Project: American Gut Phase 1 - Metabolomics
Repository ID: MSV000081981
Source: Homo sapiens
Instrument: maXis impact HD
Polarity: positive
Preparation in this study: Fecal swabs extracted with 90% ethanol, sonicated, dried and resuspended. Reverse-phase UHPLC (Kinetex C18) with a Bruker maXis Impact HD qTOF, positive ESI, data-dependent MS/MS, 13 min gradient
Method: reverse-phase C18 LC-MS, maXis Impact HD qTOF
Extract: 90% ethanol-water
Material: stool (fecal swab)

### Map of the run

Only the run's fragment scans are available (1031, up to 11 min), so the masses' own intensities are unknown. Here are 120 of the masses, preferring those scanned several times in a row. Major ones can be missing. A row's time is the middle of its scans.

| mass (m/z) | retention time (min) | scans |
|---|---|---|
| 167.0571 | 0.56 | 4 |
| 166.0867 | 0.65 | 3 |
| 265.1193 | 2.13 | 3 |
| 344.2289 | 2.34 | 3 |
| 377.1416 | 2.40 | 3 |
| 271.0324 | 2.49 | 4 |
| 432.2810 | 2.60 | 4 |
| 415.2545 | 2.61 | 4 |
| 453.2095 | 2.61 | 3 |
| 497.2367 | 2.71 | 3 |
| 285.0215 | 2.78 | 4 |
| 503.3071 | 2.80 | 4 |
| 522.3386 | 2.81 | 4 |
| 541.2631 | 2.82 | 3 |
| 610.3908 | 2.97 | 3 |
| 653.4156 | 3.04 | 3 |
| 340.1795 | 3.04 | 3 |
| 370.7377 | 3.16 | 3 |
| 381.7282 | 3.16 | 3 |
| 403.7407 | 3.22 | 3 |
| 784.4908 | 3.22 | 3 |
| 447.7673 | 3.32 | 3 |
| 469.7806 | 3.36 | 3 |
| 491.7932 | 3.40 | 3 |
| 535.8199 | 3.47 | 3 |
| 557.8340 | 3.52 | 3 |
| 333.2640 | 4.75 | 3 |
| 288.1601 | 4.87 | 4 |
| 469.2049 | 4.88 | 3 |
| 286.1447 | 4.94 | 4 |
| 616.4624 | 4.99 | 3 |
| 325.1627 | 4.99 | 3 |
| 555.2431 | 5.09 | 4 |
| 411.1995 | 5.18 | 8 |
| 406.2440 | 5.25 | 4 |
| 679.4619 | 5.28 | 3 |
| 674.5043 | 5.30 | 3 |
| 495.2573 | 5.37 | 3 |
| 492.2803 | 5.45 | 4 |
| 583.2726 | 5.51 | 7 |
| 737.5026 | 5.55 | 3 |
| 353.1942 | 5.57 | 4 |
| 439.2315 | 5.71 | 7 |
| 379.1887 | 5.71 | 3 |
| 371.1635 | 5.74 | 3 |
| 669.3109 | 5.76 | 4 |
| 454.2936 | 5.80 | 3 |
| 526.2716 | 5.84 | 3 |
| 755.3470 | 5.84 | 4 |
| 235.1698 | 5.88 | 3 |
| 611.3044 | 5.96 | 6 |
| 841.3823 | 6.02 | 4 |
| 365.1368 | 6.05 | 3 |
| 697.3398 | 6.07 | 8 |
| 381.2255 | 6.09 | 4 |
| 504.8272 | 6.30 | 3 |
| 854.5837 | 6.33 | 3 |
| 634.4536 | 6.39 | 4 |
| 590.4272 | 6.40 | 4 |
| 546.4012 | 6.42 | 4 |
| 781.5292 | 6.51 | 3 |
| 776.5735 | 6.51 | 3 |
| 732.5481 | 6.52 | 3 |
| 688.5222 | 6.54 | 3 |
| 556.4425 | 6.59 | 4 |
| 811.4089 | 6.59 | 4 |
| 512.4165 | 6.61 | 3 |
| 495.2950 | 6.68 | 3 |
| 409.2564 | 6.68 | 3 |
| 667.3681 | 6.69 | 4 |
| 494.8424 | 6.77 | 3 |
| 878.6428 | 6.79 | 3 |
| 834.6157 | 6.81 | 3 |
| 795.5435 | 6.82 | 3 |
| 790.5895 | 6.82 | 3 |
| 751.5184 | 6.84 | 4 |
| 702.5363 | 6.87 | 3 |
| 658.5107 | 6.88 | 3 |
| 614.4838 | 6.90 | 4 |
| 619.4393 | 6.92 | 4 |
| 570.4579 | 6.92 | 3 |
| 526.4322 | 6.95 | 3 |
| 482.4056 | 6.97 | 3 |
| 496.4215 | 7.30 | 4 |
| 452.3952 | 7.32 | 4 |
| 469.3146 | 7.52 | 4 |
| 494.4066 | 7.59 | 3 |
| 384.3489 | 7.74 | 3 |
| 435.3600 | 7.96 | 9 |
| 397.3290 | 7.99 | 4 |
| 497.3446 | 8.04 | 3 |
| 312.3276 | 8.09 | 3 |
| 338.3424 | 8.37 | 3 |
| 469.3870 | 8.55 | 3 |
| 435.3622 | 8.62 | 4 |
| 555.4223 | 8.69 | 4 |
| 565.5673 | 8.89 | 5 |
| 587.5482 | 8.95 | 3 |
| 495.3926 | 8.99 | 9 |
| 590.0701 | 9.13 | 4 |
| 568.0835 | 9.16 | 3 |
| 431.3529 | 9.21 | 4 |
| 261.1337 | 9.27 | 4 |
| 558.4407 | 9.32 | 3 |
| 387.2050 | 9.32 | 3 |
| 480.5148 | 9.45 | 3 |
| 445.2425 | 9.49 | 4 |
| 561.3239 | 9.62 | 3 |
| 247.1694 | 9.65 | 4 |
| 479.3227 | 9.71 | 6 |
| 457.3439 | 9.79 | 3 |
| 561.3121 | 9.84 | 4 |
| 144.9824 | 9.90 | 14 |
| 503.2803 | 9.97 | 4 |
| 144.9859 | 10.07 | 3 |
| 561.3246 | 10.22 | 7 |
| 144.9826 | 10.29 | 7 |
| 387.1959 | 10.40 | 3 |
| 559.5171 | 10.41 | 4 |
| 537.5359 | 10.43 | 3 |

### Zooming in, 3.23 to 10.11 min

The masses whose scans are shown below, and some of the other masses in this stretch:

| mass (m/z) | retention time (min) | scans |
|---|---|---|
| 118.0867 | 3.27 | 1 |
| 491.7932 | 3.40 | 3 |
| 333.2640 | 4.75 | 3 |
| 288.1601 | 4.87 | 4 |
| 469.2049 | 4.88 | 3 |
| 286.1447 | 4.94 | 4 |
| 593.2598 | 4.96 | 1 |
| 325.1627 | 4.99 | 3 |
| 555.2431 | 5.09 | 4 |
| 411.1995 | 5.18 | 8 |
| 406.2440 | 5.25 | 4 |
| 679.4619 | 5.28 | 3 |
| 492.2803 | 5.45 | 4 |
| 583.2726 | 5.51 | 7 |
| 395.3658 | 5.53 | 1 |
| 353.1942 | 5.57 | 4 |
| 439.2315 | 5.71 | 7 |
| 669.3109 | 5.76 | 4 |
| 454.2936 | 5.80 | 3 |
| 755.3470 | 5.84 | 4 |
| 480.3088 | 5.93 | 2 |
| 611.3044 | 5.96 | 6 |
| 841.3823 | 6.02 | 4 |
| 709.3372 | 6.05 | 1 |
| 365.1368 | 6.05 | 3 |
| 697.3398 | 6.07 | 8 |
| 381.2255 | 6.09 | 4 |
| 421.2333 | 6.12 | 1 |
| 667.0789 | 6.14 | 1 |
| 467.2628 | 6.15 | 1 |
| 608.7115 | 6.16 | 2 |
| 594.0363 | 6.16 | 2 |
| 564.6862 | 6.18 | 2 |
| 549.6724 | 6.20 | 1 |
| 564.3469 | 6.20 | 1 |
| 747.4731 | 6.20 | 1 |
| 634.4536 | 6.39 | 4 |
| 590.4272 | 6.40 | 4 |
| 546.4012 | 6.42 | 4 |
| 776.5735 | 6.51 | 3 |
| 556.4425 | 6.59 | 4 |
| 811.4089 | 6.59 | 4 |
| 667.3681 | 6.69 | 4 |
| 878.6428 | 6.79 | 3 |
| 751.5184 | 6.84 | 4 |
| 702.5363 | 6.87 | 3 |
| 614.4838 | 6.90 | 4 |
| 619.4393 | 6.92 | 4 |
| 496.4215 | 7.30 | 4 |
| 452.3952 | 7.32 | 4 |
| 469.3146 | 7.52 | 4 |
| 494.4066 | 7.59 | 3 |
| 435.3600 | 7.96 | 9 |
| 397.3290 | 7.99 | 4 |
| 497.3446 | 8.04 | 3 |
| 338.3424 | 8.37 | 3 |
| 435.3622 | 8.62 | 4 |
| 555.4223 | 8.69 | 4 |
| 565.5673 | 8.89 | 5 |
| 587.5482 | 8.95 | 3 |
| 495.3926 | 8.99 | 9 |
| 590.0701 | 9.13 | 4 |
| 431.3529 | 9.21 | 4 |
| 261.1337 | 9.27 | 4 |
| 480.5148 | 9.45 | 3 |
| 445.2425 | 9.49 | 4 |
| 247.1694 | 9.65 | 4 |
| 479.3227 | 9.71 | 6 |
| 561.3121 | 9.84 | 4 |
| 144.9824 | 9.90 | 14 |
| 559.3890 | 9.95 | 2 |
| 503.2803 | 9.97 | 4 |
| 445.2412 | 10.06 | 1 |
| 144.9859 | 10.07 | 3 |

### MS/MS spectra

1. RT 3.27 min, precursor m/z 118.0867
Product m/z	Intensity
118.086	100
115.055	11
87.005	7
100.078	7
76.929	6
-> Best ion formula, uncertain: C5H12NO2+.

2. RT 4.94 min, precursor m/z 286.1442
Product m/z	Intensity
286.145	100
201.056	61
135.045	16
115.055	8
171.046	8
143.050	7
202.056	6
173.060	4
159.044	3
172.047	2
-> [M+H]+, C17H19NO3, O=C(C=CC=Cc1ccc2c(c1)OCO2)N1CCCCC1, Piperine [level 2].
Fragment ions:
115.055 C9H7+ loss of C8H13NO3
135.045 C8H7O2+ loss of C9H13NO
159.044 C10H7O2+ loss of C7H13NO
173.060 C11H9O2+ (piece *C=CC=Cc1ccc2c(c1)OCO2)
286.145 precursor

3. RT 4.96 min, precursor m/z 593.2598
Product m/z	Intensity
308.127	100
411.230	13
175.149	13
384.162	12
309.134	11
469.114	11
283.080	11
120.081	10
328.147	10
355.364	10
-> Appears at about the same time as scan 2, and together they fit one molecule, C17H19NO3, as [M+H]+ there and [2M+Na]+ here. The ion is then C34H38N2NaO6+.
Fragment ions:
120.081 C8H10N+
175.149 C13H19+
283.080 C14H14NNaO4+•
308.127 C19H18NO3+
328.147 C23H20O2+•

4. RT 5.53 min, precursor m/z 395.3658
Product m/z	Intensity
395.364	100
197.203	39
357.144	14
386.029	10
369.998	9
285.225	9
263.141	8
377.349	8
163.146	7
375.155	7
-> Best ion formula, uncertain: C24H47N2O2+. This scan alone may not settle the call.

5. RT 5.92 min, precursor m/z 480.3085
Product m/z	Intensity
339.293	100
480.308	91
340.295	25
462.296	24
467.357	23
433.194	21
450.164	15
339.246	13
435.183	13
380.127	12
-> Best ion formula, uncertain: C23H47NO7P+. Much of the strong signal is not assigned to this ion.

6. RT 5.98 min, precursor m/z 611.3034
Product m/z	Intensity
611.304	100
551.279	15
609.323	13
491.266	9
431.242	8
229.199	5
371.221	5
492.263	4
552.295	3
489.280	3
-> C29H48NaO12+; most likely C29H48O12 as [M+Na]+. No structure assigned. This scan alone may not settle the call. Confidence 0.79.
Fragment ions:
431.242 C23H36NaO6+ loss of C6H12O6
489.280 C26H42NaO7+ loss of C3H6O5
491.266 C27H39O8+
551.279 C27H44NaO10+ loss of C2H4O2
552.295 C29H44O10+•
611.304 precursor

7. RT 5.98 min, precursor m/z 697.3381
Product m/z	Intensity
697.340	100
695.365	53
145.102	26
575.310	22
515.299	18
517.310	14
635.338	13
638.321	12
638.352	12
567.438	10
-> Best ion formula, uncertain: C33H54NaO14+. This scan alone may not settle the call.

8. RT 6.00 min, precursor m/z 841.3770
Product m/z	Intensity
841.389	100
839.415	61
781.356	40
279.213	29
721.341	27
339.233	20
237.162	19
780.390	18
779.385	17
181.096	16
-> Best ion formula, uncertain: C39H62NaO18+. Another ion of the same compound would help confirm this. Confidence 0.71.
Fragment ions:
339.233 C23H31O2+
779.385 C38H60NaO15+ loss of CH2O3
780.390 C38H61NaO15+•
781.356 C37H58NaO16+ loss of C2H4O2
841.389 precursor

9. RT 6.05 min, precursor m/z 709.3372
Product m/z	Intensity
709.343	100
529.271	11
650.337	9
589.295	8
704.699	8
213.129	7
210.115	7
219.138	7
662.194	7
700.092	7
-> Best ion formula, uncertain: C34H54NaO14+. This scan alone may not settle the call.

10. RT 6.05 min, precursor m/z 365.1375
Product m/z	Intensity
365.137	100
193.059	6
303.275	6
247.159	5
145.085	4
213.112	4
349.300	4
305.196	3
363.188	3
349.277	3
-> Best ion formula, uncertain: C20H22NaO5+. This scan alone may not settle the call.

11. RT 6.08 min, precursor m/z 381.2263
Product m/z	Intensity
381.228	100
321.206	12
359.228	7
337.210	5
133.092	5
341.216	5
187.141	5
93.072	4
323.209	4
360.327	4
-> Mass differences fit C2H4O2 to 321.206. No formula scored well. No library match.

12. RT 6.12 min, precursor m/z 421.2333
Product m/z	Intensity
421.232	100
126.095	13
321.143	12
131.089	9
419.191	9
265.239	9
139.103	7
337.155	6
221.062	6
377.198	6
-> Composition C18H39NaO7P+; not identified further. This scan alone may not settle the call.

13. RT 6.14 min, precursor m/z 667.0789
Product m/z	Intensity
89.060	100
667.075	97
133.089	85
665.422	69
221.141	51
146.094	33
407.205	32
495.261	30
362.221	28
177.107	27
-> Fragments with one fitting formula: 89.060 C4H9O2+. Commonly read as 89.060 (polyethylene glycol unit), though other structures fit. No formula scored well. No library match.

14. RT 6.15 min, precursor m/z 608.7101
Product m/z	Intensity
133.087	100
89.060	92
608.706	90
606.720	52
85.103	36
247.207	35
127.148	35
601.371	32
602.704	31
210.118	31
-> Fragments with one fitting formula: 127.148 C9H19+, 89.060 C4H9O2+. Commonly read as 89.060 (polyethylene glycol unit), though other structures fit. No formula scored well. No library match.

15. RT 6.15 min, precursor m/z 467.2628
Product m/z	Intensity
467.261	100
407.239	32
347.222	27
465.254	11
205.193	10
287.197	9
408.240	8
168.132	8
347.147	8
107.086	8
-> Composition C23H40NaO8+; not identified further. This scan alone may not settle the call.

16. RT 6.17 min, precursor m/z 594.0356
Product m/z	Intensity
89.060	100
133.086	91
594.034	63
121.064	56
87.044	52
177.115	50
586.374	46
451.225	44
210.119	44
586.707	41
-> Fragments with one fitting formula: 133.086 C6H13O3+, 89.060 C4H9O2+, 87.044 C4H7O2+. Commonly read as 133.086 (polyethylene glycol unit), 89.060 (polyethylene glycol unit), though other structures fit. No formula scored well. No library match.

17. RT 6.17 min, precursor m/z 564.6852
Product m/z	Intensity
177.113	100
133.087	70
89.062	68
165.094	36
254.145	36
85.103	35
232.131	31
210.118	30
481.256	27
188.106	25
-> No formula scored well. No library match.

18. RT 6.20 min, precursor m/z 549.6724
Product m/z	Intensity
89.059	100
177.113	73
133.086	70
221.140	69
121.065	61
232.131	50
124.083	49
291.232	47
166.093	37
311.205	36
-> Fragments with one fitting formula: 133.086 C6H13O3+, 121.065 C8H9O+, 89.059 C4H9O2+. Commonly read as 133.086 (polyethylene glycol unit), 89.059 (polyethylene glycol unit), though other structures fit. No formula scored well. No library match.

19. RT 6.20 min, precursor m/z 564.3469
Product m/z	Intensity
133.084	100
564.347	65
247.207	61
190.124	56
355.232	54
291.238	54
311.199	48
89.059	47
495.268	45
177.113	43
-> Fragments with one fitting formula: 89.059 C4H9O2+. Commonly read as 89.059 (polyethylene glycol unit), though other structures fit. No formula scored well. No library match.

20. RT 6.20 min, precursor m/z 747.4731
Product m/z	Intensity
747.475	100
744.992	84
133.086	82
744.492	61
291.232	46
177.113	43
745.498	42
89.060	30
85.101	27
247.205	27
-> Fragments with one fitting formula: 133.086 C6H13O3+, 89.060 C4H9O2+, 85.101 C6H13+. Commonly read as 133.086 (polyethylene glycol unit), 89.060 (polyethylene glycol unit), though other structures fit. No formula scored well. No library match.

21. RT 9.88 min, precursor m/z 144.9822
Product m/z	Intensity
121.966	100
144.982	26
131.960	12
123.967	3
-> Likely inorganic or metal-containing ion. Confidence 0.80.

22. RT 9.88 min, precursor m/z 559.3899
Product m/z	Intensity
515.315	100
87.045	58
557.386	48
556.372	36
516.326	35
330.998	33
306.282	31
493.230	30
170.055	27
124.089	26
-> Fragments with one fitting formula: 170.055 C6H8N3O3+, 87.045 C4H7O2+. No formula scored well. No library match.

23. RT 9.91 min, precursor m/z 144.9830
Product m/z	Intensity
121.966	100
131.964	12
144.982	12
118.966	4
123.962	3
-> Best ion formula, uncertain: C5H2N2NaS+. This scan alone may not settle the call. Much of the strong signal is not assigned to this ion.

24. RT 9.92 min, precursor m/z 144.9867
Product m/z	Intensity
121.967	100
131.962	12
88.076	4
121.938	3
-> Likely inorganic or metal-containing ion. Confidence 0.80.

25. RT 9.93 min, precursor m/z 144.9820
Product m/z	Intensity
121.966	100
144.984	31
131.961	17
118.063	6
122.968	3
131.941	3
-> Likely inorganic or metal-containing ion. Confidence 0.80.

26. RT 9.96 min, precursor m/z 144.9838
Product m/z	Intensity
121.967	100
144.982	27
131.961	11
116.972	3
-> Best ion formula, uncertain: C5H2N2NaS+. This scan alone may not settle the call. Much of the strong signal is not assigned to this ion.

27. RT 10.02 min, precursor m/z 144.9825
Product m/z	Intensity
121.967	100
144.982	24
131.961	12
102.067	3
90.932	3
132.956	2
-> Best ion formula, uncertain: C5H2N2NaS+. Much of the strong signal is not assigned to this ion.

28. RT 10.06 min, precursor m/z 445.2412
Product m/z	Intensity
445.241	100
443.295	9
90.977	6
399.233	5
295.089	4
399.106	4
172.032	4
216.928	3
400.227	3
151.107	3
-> Mass differences fit CH2O2 to 399.233. Fragments with one fitting formula: 151.107 C5H15N2O3+. No formula scored well. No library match.

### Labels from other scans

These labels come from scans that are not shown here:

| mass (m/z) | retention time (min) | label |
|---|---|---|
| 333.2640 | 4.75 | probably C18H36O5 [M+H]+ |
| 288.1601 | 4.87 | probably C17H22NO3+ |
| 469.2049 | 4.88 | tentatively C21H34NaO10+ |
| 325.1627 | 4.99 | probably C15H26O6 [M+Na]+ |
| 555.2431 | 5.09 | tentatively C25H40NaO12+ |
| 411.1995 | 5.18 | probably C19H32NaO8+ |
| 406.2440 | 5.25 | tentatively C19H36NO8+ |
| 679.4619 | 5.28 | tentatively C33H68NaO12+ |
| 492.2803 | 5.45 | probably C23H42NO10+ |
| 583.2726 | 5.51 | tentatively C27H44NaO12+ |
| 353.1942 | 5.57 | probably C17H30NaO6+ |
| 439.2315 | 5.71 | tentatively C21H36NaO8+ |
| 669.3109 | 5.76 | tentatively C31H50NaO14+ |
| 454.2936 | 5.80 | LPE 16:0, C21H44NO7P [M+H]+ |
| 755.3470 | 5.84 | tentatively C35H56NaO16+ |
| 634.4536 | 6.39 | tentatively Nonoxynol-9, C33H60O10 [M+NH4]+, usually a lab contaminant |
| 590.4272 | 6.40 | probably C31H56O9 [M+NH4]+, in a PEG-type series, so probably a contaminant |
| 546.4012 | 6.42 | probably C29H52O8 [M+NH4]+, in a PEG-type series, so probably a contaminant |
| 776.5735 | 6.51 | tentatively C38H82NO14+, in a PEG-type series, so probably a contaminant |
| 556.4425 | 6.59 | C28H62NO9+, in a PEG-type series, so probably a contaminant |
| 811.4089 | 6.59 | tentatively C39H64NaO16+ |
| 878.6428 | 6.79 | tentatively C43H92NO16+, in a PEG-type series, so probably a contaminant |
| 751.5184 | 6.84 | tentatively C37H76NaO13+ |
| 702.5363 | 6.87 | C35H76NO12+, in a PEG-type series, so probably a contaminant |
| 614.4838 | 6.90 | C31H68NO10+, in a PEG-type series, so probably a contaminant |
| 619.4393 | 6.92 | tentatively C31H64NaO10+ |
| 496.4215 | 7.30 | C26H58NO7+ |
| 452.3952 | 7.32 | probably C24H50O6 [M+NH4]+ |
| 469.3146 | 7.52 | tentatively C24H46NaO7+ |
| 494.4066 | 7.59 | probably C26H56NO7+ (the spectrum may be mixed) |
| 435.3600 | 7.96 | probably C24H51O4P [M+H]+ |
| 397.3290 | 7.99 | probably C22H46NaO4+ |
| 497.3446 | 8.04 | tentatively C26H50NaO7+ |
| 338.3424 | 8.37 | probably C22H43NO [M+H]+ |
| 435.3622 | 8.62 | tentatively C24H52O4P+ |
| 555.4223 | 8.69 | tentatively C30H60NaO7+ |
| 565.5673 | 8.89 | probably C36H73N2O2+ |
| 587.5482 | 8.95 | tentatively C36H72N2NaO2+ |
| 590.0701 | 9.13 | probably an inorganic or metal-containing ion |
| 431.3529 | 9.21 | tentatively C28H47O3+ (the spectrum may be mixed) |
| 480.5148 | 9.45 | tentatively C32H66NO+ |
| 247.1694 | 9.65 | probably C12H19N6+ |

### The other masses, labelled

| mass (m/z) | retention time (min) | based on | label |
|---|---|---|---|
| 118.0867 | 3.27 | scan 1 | tentatively C5H12NO2+ |
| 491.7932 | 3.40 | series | probably an ethoxylated polymer, in a series 44.026 Da apart in neutral mass |
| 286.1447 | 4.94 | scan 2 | putatively Piperine, C17H19NO3 [M+H]+ |
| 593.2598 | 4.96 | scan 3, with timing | probably [2M+Na]+ of the molecule that gives 286.1447 (putatively Piperine) |
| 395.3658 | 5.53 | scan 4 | tentatively C24H47N2O2+ |
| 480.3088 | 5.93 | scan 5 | tentatively C23H47NO7P+ (the spectrum may be mixed) |
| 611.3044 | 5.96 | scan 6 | probably C29H48O12 [M+Na]+ |
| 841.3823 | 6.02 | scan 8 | tentatively C39H62NaO18+ |
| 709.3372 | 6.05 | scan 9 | tentatively C34H54NaO14+ |
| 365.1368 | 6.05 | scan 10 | tentatively C20H22NaO5+ |
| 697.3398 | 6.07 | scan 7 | tentatively C33H54NaO14+ |
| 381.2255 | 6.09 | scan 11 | unknown |
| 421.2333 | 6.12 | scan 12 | probably C18H39NaO7P+ |
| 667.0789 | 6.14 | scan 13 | unknown |
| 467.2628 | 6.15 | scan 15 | probably C23H40NaO8+ |
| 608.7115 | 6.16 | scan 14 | unknown |
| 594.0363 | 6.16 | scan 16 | unknown |
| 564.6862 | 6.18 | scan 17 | unknown |
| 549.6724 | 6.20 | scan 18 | unknown |
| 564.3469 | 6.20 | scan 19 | unknown |
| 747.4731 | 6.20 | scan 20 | unknown |
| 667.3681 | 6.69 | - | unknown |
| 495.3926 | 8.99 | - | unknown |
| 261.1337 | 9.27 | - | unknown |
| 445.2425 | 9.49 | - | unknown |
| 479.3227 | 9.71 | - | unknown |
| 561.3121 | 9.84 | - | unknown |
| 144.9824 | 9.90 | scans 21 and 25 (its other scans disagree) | probably an inorganic or metal-containing ion |
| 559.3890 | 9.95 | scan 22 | unknown |
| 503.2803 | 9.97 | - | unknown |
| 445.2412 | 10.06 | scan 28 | unknown |
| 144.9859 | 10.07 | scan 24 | probably an inorganic or metal-containing ion |

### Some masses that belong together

- At 4.94 min, 2 masses probably come from one molecule, putatively Piperine (C17H19NO3): 286.1447 [M+H]+ and 593.2598 [2M+Na]+.